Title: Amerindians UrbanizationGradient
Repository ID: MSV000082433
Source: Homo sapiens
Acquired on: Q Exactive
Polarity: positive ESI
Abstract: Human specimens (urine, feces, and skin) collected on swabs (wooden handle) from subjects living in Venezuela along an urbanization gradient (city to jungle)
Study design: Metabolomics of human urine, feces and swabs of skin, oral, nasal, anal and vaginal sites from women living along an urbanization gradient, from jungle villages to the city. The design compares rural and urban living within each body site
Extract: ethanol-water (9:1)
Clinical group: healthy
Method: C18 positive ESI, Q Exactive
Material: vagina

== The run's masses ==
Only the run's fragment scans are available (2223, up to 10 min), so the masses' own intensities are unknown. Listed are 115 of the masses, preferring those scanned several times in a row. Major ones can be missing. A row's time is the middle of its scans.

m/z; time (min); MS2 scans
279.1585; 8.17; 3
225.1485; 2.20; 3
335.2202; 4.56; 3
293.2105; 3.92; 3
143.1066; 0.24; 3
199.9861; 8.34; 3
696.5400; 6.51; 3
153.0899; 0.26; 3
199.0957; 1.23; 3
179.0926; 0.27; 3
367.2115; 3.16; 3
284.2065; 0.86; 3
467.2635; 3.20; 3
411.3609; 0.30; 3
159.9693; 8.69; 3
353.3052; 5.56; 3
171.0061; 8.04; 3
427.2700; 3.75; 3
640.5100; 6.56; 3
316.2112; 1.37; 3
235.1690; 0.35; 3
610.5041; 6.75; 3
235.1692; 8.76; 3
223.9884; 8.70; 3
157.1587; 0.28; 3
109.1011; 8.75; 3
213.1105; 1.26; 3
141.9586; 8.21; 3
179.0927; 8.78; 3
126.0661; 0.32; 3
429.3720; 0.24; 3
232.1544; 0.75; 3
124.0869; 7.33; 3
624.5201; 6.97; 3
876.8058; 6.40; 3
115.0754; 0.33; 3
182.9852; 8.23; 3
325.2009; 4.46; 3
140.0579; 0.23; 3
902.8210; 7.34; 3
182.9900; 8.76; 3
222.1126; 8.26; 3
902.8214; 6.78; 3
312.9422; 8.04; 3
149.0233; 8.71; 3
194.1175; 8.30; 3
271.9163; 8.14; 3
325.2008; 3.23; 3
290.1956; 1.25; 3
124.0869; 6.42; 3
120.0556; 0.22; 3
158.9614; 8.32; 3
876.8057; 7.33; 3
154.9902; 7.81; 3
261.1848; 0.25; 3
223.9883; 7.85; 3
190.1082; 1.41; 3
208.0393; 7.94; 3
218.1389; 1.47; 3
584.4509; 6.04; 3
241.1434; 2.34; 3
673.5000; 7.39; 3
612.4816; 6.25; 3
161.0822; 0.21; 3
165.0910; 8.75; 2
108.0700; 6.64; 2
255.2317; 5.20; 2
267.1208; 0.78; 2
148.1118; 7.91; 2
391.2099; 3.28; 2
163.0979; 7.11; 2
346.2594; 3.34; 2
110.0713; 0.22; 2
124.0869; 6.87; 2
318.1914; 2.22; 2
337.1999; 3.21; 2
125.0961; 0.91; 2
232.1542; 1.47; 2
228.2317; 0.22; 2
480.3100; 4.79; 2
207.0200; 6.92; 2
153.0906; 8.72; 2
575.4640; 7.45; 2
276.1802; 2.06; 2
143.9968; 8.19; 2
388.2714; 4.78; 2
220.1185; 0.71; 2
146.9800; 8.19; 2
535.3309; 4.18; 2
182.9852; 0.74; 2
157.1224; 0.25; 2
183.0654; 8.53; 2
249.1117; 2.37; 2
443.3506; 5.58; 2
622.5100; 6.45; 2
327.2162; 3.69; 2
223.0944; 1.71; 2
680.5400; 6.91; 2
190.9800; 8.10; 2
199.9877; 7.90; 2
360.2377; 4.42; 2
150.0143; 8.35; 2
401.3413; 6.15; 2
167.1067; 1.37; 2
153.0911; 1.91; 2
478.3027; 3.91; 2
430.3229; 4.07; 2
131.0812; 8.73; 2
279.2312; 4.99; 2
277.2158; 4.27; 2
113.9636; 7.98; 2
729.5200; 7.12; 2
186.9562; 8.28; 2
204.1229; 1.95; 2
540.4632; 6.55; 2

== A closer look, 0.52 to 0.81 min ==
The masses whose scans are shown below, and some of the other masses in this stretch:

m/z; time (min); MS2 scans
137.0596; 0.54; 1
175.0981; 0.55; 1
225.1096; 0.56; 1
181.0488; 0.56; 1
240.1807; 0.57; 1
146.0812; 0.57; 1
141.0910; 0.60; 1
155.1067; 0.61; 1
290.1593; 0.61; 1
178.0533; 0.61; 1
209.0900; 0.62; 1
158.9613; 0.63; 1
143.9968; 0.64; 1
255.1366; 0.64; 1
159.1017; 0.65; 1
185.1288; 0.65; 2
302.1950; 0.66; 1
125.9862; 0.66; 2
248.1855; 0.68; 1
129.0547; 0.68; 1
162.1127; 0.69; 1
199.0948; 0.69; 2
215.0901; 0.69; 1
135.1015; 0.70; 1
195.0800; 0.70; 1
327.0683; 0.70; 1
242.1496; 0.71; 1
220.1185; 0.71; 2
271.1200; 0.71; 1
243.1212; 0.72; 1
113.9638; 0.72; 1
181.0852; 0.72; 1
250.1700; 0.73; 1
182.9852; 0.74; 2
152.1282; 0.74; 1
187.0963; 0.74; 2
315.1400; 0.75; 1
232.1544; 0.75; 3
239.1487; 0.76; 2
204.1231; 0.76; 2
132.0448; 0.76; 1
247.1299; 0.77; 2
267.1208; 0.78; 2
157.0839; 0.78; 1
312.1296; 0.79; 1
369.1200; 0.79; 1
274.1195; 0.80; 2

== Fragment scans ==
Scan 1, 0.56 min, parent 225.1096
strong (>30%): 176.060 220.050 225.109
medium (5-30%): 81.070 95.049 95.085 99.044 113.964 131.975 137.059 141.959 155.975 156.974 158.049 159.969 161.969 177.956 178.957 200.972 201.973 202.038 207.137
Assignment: Low-mass fragments fit 95.085 C7H11+, 81.070 C6H9+. No confident formula. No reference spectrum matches.

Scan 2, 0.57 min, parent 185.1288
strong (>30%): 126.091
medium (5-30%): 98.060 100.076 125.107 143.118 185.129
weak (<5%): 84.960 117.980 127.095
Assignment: C9H17N2O2+; most likely C9H16N2O2 as [M+H]+. No structure assigned.
Peak formulas, by exact mass:
- 98.060 C5H8NO+ (loss of C4H9NO)
- 100.076 C5H10NO+ (loss of C4H7NO)
- 126.091 C7H12NO+ (loss of C2H5NO)
- 143.118 C7H15N2O+ (loss of C2H2O)
- 185.129 C9H17N2O2+ precursor
Possible structures for C9H16N2O2 [M+H]+ (probability):
- N-[3-(2-oxopyrrolidin-1-yl)propyl]acetamide, CC(=O)NCCCN1CCCC1=O, p=0.26
- something else, p=0.74

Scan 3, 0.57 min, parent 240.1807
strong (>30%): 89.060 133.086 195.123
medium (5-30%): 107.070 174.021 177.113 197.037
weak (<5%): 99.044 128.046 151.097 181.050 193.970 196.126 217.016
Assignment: Likely 3,6,9,12-Tetraoxatetradecan-1-ol, CCOCCOCCOCCOCCO (C10H22O5, [M+NH4]+). Likely class: Organooxygen compounds.
Peak formulas, by exact mass:
- 89.060 C4H9O2+
- 107.070 C4H11O3+
- 151.097 C6H15O4+ (loss of C4H11NO)
- 177.113 C8H17O4+
- 195.123 C8H19O5+ (loss of C2H7N)
Possible structures for C10H22O5 [M+NH4]+ (probability):
- 3,6,9,12-Tetraoxatetradecan-1-ol, CCOCCOCCOCCOCCO, p=0.72
- something else, p=0.28

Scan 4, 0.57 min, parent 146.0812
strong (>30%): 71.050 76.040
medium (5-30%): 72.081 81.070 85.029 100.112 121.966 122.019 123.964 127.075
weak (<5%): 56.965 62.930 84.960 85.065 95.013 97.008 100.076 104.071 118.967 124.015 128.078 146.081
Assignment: C6H12NO3+; most likely C6H11NO3 as [M+H]+. No structure assigned. Likely class: Carboxylic acids and derivatives.
Peak formulas, by exact mass:
- 71.050 C4H7O+ (loss of C2H5NO2)
- 72.081 C4H10N+ (loss of C2H2O3)
- 76.040 C2H6NO2+ (loss of C4H6O)
- 85.029 C4H5O2+ (loss of C2H7NO)
- 146.081 C6H12NO3+ precursor
Possible structures for C6H11NO3 [M+H]+ (probability):
- N-butyrylglycine, CCCC(=O)NCC(=O)O, p=0.06
- N-Isobutyrylglycine, CC(C)C(=O)NCC(=O)O, p=0.05
- something else, p=0.89

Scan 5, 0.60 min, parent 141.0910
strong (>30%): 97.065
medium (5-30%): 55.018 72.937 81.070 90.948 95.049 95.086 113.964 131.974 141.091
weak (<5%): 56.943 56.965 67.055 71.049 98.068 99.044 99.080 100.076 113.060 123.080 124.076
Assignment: Ion formula C8H13O2+; adduct and structure open.
Peak formulas, by exact mass:
- 55.018 C3H3O+ (loss of C5H10O)
- 67.055 C5H7+ (loss of C3H6O2)
- 71.049 C4H7O+ (loss of C4H6O)
- 81.070 C6H9+ (loss of C2H4O2)
- 95.049 C6H7O+ (loss of C2H6O)
- 95.086 C7H11+ (loss of CH2O2)
- 97.065 C6H9O+ (loss of C2H4O)
- 141.091 C8H13O2+ precursor

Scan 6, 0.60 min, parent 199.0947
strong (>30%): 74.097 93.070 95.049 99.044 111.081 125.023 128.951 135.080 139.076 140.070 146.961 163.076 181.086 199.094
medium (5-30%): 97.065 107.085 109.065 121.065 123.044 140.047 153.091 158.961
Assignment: Low-mass fragments fit 107.085 C8H11+, 93.070 C7H9+. No confident formula. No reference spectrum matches.

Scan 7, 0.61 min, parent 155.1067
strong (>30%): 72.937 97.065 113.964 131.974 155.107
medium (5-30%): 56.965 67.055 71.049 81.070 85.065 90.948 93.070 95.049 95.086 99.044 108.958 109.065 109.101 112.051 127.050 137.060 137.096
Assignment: C9H15O2+; most likely C9H14O2 as [M+H]+. No structure assigned. Some main peaks are unassigned, so the spectrum may be mixed.

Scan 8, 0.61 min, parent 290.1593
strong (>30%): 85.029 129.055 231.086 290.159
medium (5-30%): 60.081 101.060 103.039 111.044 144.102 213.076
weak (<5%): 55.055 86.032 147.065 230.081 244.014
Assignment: A weak lead: CAR 6:1;O2, C13H23NO6, [M+H]+.
Peak formulas, by exact mass:
- 60.081 C3H10N+
- 85.029 C4H5O2+
- 101.060 C5H9O2+
- 103.039 C4H7O3+
- 111.044 C6H7O2+
- 129.055 C6H9O3+
- 144.102 C7H14NO2+
- 147.065 C6H11O4+
- 213.076 C10H13O5+
- 231.086 C10H15O6+ (loss of C3H9N)
- 290.159 C13H24NO6+ precursor

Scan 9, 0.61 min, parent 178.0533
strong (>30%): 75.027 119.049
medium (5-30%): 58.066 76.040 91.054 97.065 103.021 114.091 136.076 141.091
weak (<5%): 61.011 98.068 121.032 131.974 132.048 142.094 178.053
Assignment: C6H12NO3S+; most likely C6H11NO3S as [M+H]+. No structure assigned. Likely class: Carboxylic acids and derivatives.
Peak formulas, by exact mass:
- 58.066 C3H8N+
- 61.011 C2H5S+
- 75.027 C3H7S+
- 76.040 C2H6NO2+
- 97.065 C6H9O+ (loss of H3NO2S)
- 103.021 C4H7OS+ (loss of C2H5NO2)
- 114.091 C6H12NO+ (loss of O2S)
- 132.048 C5H10NOS+ (loss of CH2O2)
- 178.053 C6H12NO3S+ precursor
Possible structures for C6H11NO3S [M+H]+ (probability):
- 2-(3-methylsulfanylpropanoylamino)acetic acid, CSCCC(=O)NCC(=O)O (in silico), p=0.20
- something else, p=0.80

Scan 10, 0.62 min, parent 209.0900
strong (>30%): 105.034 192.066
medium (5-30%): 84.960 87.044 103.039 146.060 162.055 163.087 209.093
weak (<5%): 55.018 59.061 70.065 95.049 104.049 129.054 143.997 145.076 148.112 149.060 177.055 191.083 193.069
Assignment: C10H13N2O3+; most likely C10H12N2O3 as [M+H]+. No structure assigned.
Peak formulas, by exact mass:
- 87.044 C4H7O2+
- 103.039 C4H7O3+
- 105.034 C7H5O+
- 146.060 C9H8NO+ (loss of CH5NO2)
- 162.055 C9H8NO2+ (loss of CH5NO)
- 163.087 C9H11N2O+ (loss of CH2O2)
- 192.066 C10H10NO3+ (loss of NH3)
- 209.093 C10H13N2O3+ precursor
Possible structures for C10H12N2O3 [M+H]+ (probability):
- 3-amino-2-benzamidopropanoic acid, NCC(NC(=O)c1ccccc1)C(=O)O, p=0.21
- 3-(Benzoylamino)-Alanine, NC(CNC(=O)c1ccccc1)C(=O)O, p=0.05
- something else, p=0.74

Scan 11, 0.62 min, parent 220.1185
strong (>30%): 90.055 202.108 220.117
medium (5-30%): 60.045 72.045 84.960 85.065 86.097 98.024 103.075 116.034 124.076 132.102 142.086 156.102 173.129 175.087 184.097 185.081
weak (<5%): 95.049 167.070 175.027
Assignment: Ion formula C9H18NO5+; adduct and structure open.
Peak formulas, by exact mass:
- 60.045 C2H6NO+
- 72.045 C3H6NO+
- 85.065 C5H9O+
- 86.097 C5H12N+
- 90.055 C3H8NO2+
- 95.049 C6H7O+
- 98.024 C4H4NO2+
- 103.075 C5H11O2+
- 116.034 C4H6NO3+
- 124.076 C7H10NO+
- 132.102 C6H14NO2+ (loss of C3H4O3)
- 142.086 C7H12NO2+ (loss of C2H6O3)
- 156.102 C8H14NO2+ (loss of CH2O2 + H2O)
- 167.070 C9H11O3+ (loss of 2 H2O + NH3)
- 184.097 C9H14NO3+ (loss of 2 H2O)
- 185.081 C9H13O4+ (loss of H2O + NH3)
- 202.108 C9H16NO4+ (loss of H2O)
- 220.117 C9H18NO5+ precursor

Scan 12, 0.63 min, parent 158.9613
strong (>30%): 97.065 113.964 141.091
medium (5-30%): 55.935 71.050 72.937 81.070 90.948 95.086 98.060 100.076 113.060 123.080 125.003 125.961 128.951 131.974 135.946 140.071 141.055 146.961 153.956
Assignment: Likely salt cluster ion.

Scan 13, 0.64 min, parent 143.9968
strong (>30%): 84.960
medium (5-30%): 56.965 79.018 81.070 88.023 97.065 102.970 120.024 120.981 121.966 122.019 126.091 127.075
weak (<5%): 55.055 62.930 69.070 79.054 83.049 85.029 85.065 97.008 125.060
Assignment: Likely inorganic or metal-containing ion.

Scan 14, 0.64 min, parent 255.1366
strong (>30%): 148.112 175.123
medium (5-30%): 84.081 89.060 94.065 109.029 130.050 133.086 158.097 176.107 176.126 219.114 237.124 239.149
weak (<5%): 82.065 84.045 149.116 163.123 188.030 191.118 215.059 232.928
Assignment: [M+H]+ of C12H18N2O4; a weak lead is pyrraline, NC(CCCCn1c(C=O)ccc1CO)C(=O)O or something close to it.
Peak formulas, by exact mass:
- 84.081 C5H10N+
- 89.060 C4H9O2+
- 94.065 C6H8N+
- 109.029 C6H5O2+
- 130.050 C5H8NO3+
- 148.112 C10H14N+
- 158.097 C11H12N+
- 175.123 C11H15N2+ (loss of CH4O4)
- 176.107 C11H14NO+ (loss of CH5NO3)
- 219.114 C12H15N2O2+ (loss of 2 H2O)
- 237.124 C12H17N2O3+ (loss of H2O)
Possible structures for C12H18N2O4 [M+H]+ (probability):
- pyrraline, NC(CCCCn1c(C=O)ccc1CO)C(=O)O, p=0.35
- something else, p=0.65

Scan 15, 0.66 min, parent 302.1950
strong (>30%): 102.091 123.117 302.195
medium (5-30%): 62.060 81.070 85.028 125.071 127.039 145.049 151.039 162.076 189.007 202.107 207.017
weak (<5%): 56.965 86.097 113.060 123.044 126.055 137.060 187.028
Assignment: C15H28NO5+; most likely C15H27NO5 as [M+H]+. No structure assigned.
Peak formulas, by exact mass:
- 62.060 C2H8NO+
- 81.070 C6H9+
- 85.028 C4H5O2+
- 102.091 C5H12NO+
- 123.117 C9H15+
- 127.039 C6H7O3+
- 145.049 C6H9O4+
- 151.039 C8H7O3+
- 162.076 C6H12NO4+
- 202.107 C9H16NO4+
- 302.195 C15H28NO5+ precursor

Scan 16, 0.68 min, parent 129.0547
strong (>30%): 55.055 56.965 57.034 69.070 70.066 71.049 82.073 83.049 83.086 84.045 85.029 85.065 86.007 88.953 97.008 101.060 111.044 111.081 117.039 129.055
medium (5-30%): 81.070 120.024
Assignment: Precursor loses H2O to 111.044, CO2 to 85.065, CH2O2 to 83.049, C2H2O3 to 55.055. Low-mass fragments fit 85.029 C4H5O2+, 84.045 C4H6NO+, 81.070 C6H9+, 69.070 C5H9+, 57.034 C3H5O+, 55.055 C4H7+. No confident formula. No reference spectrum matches.

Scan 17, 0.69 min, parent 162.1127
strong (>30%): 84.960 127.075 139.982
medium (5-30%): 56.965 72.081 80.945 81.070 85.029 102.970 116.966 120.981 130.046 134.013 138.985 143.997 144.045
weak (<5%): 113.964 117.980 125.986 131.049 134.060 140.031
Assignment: C7H16NO3+; most likely C7H12O3 as [M+NH4]+. No structure assigned. Some main peaks are unassigned, so the spectrum may be mixed.

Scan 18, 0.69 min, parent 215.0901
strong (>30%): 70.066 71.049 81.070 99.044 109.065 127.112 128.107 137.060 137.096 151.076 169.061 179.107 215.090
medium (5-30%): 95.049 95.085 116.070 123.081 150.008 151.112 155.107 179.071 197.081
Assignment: Low-mass fragments fit 95.085 C7H11+, 81.070 C6H9+, 70.066 C4H8N+. No confident formula. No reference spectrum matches.

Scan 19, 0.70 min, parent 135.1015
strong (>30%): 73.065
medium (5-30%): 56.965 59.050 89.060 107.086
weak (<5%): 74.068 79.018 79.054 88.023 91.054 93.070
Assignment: Likely 2-(2-Ethoxyethoxy)ethanol, CCOCCOCCO (C6H14O3, [M+H]+). Likely class: Organooxygen compounds.
Peak formulas, by exact mass:
- 59.050 C3H7O+ (loss of C3H8O2)
- 73.065 C4H9O+ (loss of C2H6O2)
- 89.060 C4H9O2+ (loss of C2H6O)
Possible structures for C6H14O3 [M+H]+ (probability):
- 2-(2-Ethoxyethoxy)ethanol, CCOCCOCCO, p=0.79
- something else, p=0.21

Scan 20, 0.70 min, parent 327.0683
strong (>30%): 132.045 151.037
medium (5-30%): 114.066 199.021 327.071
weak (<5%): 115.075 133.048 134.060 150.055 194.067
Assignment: C12H16NaO9+; most likely C12H16O9 as [M+Na]+. No structure assigned. A better scan would help confirm this.
Peak formulas, by exact mass:
- 151.037 C6H8NaO3+
- 199.021 C6H8NaO6+
- 327.071 C12H16NaO9+ precursor

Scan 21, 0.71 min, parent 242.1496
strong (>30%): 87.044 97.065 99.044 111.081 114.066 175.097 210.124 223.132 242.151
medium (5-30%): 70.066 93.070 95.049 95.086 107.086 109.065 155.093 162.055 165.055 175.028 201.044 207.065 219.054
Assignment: Ion formula C11H20N3O3+; adduct and structure open. A better scan would help confirm this.
Peak formulas, by exact mass:
- 70.066 C4H8N+
- 87.044 C4H7O2+
- 93.070 C7H9+
- 95.049 C6H7O+
- 95.086 C7H11+
- 97.065 C6H9O+
- 99.044 C5H7O2+
- 107.086 C8H11+
- 109.065 C7H9O+
- 111.081 C7H11O+
- 114.066 C4H8N3O+
- 210.124 C10H16N3O2+ (loss of CH4O)
- 223.132 C11H17N3O2+•
- 242.151 C11H20N3O3+ precursor

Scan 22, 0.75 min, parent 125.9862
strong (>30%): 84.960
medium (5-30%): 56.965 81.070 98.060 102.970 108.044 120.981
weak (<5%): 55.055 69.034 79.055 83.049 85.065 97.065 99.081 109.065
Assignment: Reads as calcium adduct ion (CaC3H4NO2+).

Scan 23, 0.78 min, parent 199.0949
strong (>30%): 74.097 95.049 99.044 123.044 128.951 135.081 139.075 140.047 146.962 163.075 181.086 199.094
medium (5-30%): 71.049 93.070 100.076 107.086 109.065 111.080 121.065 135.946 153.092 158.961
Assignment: Precursor loses H2O to 181.086. Low-mass fragments fit 107.086 C8H11+, 93.070 C7H9+. No confident formula. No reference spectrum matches.

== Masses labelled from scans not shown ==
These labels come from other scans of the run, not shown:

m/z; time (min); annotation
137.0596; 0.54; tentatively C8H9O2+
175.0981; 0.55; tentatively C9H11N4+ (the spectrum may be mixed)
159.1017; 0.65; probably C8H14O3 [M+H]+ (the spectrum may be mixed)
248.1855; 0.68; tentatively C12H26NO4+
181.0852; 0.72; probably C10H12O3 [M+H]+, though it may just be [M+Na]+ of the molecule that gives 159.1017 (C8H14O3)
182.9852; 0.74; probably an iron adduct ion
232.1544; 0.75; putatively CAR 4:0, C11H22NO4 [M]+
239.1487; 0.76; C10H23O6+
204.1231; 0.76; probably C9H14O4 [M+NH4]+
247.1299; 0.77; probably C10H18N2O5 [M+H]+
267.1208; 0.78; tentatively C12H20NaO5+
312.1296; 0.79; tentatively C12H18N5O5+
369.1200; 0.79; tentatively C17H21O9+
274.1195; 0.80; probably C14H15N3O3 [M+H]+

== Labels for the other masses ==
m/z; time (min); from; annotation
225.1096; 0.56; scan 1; unlabelled
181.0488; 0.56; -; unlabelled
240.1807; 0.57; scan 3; likely 3,6,9,12-Tetraoxatetradecan-1-ol, C10H22O5 [M+NH4]+, usually a lab contaminant
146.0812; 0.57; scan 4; probably C6H11NO3 [M+H]+
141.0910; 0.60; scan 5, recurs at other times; C8H13O2+ (perhaps background, or a peak's tail)
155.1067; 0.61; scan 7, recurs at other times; probably C9H14O2 [M+H]+ (the spectrum may be mixed) (perhaps background, or a peak's tail)
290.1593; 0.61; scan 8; tentatively CAR 6:1;O2, C13H23NO6 [M+H]+
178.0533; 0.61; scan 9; probably C6H11NO3S [M+H]+
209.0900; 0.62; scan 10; probably C10H12N2O3 [M+H]+
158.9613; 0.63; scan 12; probably a salt cluster ion
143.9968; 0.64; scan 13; probably an inorganic or metal-containing ion
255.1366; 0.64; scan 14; tentatively pyrraline or an isomer, C12H18N2O4 [M+H]+
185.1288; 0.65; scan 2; probably C9H16N2O2 [M+H]+
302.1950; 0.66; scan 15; probably C15H27NO5 [M+H]+
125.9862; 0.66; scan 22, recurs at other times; probably a calcium adduct ion (perhaps background, or a peak's tail)
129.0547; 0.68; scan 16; unlabelled
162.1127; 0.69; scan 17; probably C7H12O3 [M+NH4]+ (the spectrum may be mixed)
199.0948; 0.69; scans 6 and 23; unlabelled
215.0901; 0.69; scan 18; unlabelled
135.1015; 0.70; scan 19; likely 2-(2-Ethoxyethoxy)ethanol, C6H14O3 [M+H]+, usually a lab contaminant
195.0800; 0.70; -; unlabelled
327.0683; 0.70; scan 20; probably C12H16O9 [M+Na]+
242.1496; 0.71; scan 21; probably C11H20N3O3+
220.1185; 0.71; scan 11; C9H18NO5+
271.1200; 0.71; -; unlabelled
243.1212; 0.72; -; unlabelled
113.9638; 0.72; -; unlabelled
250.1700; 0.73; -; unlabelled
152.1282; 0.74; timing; probably [M+NH4]+ of the molecule that gives 135.1015 (likely 2-(2-Ethoxyethoxy)ethanol), usually a lab contaminant
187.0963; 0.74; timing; probably [M+H]+ of the molecule that gives 204.1231 (C9H14O4)
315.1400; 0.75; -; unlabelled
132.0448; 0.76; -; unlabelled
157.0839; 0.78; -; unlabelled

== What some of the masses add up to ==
- At 0.70 min, 2 masses probably come from one molecule, likely 2-(2-Ethoxyethoxy)ethanol (C6H14O3), usually a lab contaminant: 135.1015 [M+H]+ and 152.1282 [M+NH4]+.
- At 0.76 min, 2 masses probably come from one molecule, C9H14O4: 204.1231 [M+NH4]+ and 187.0963 [M+H]+.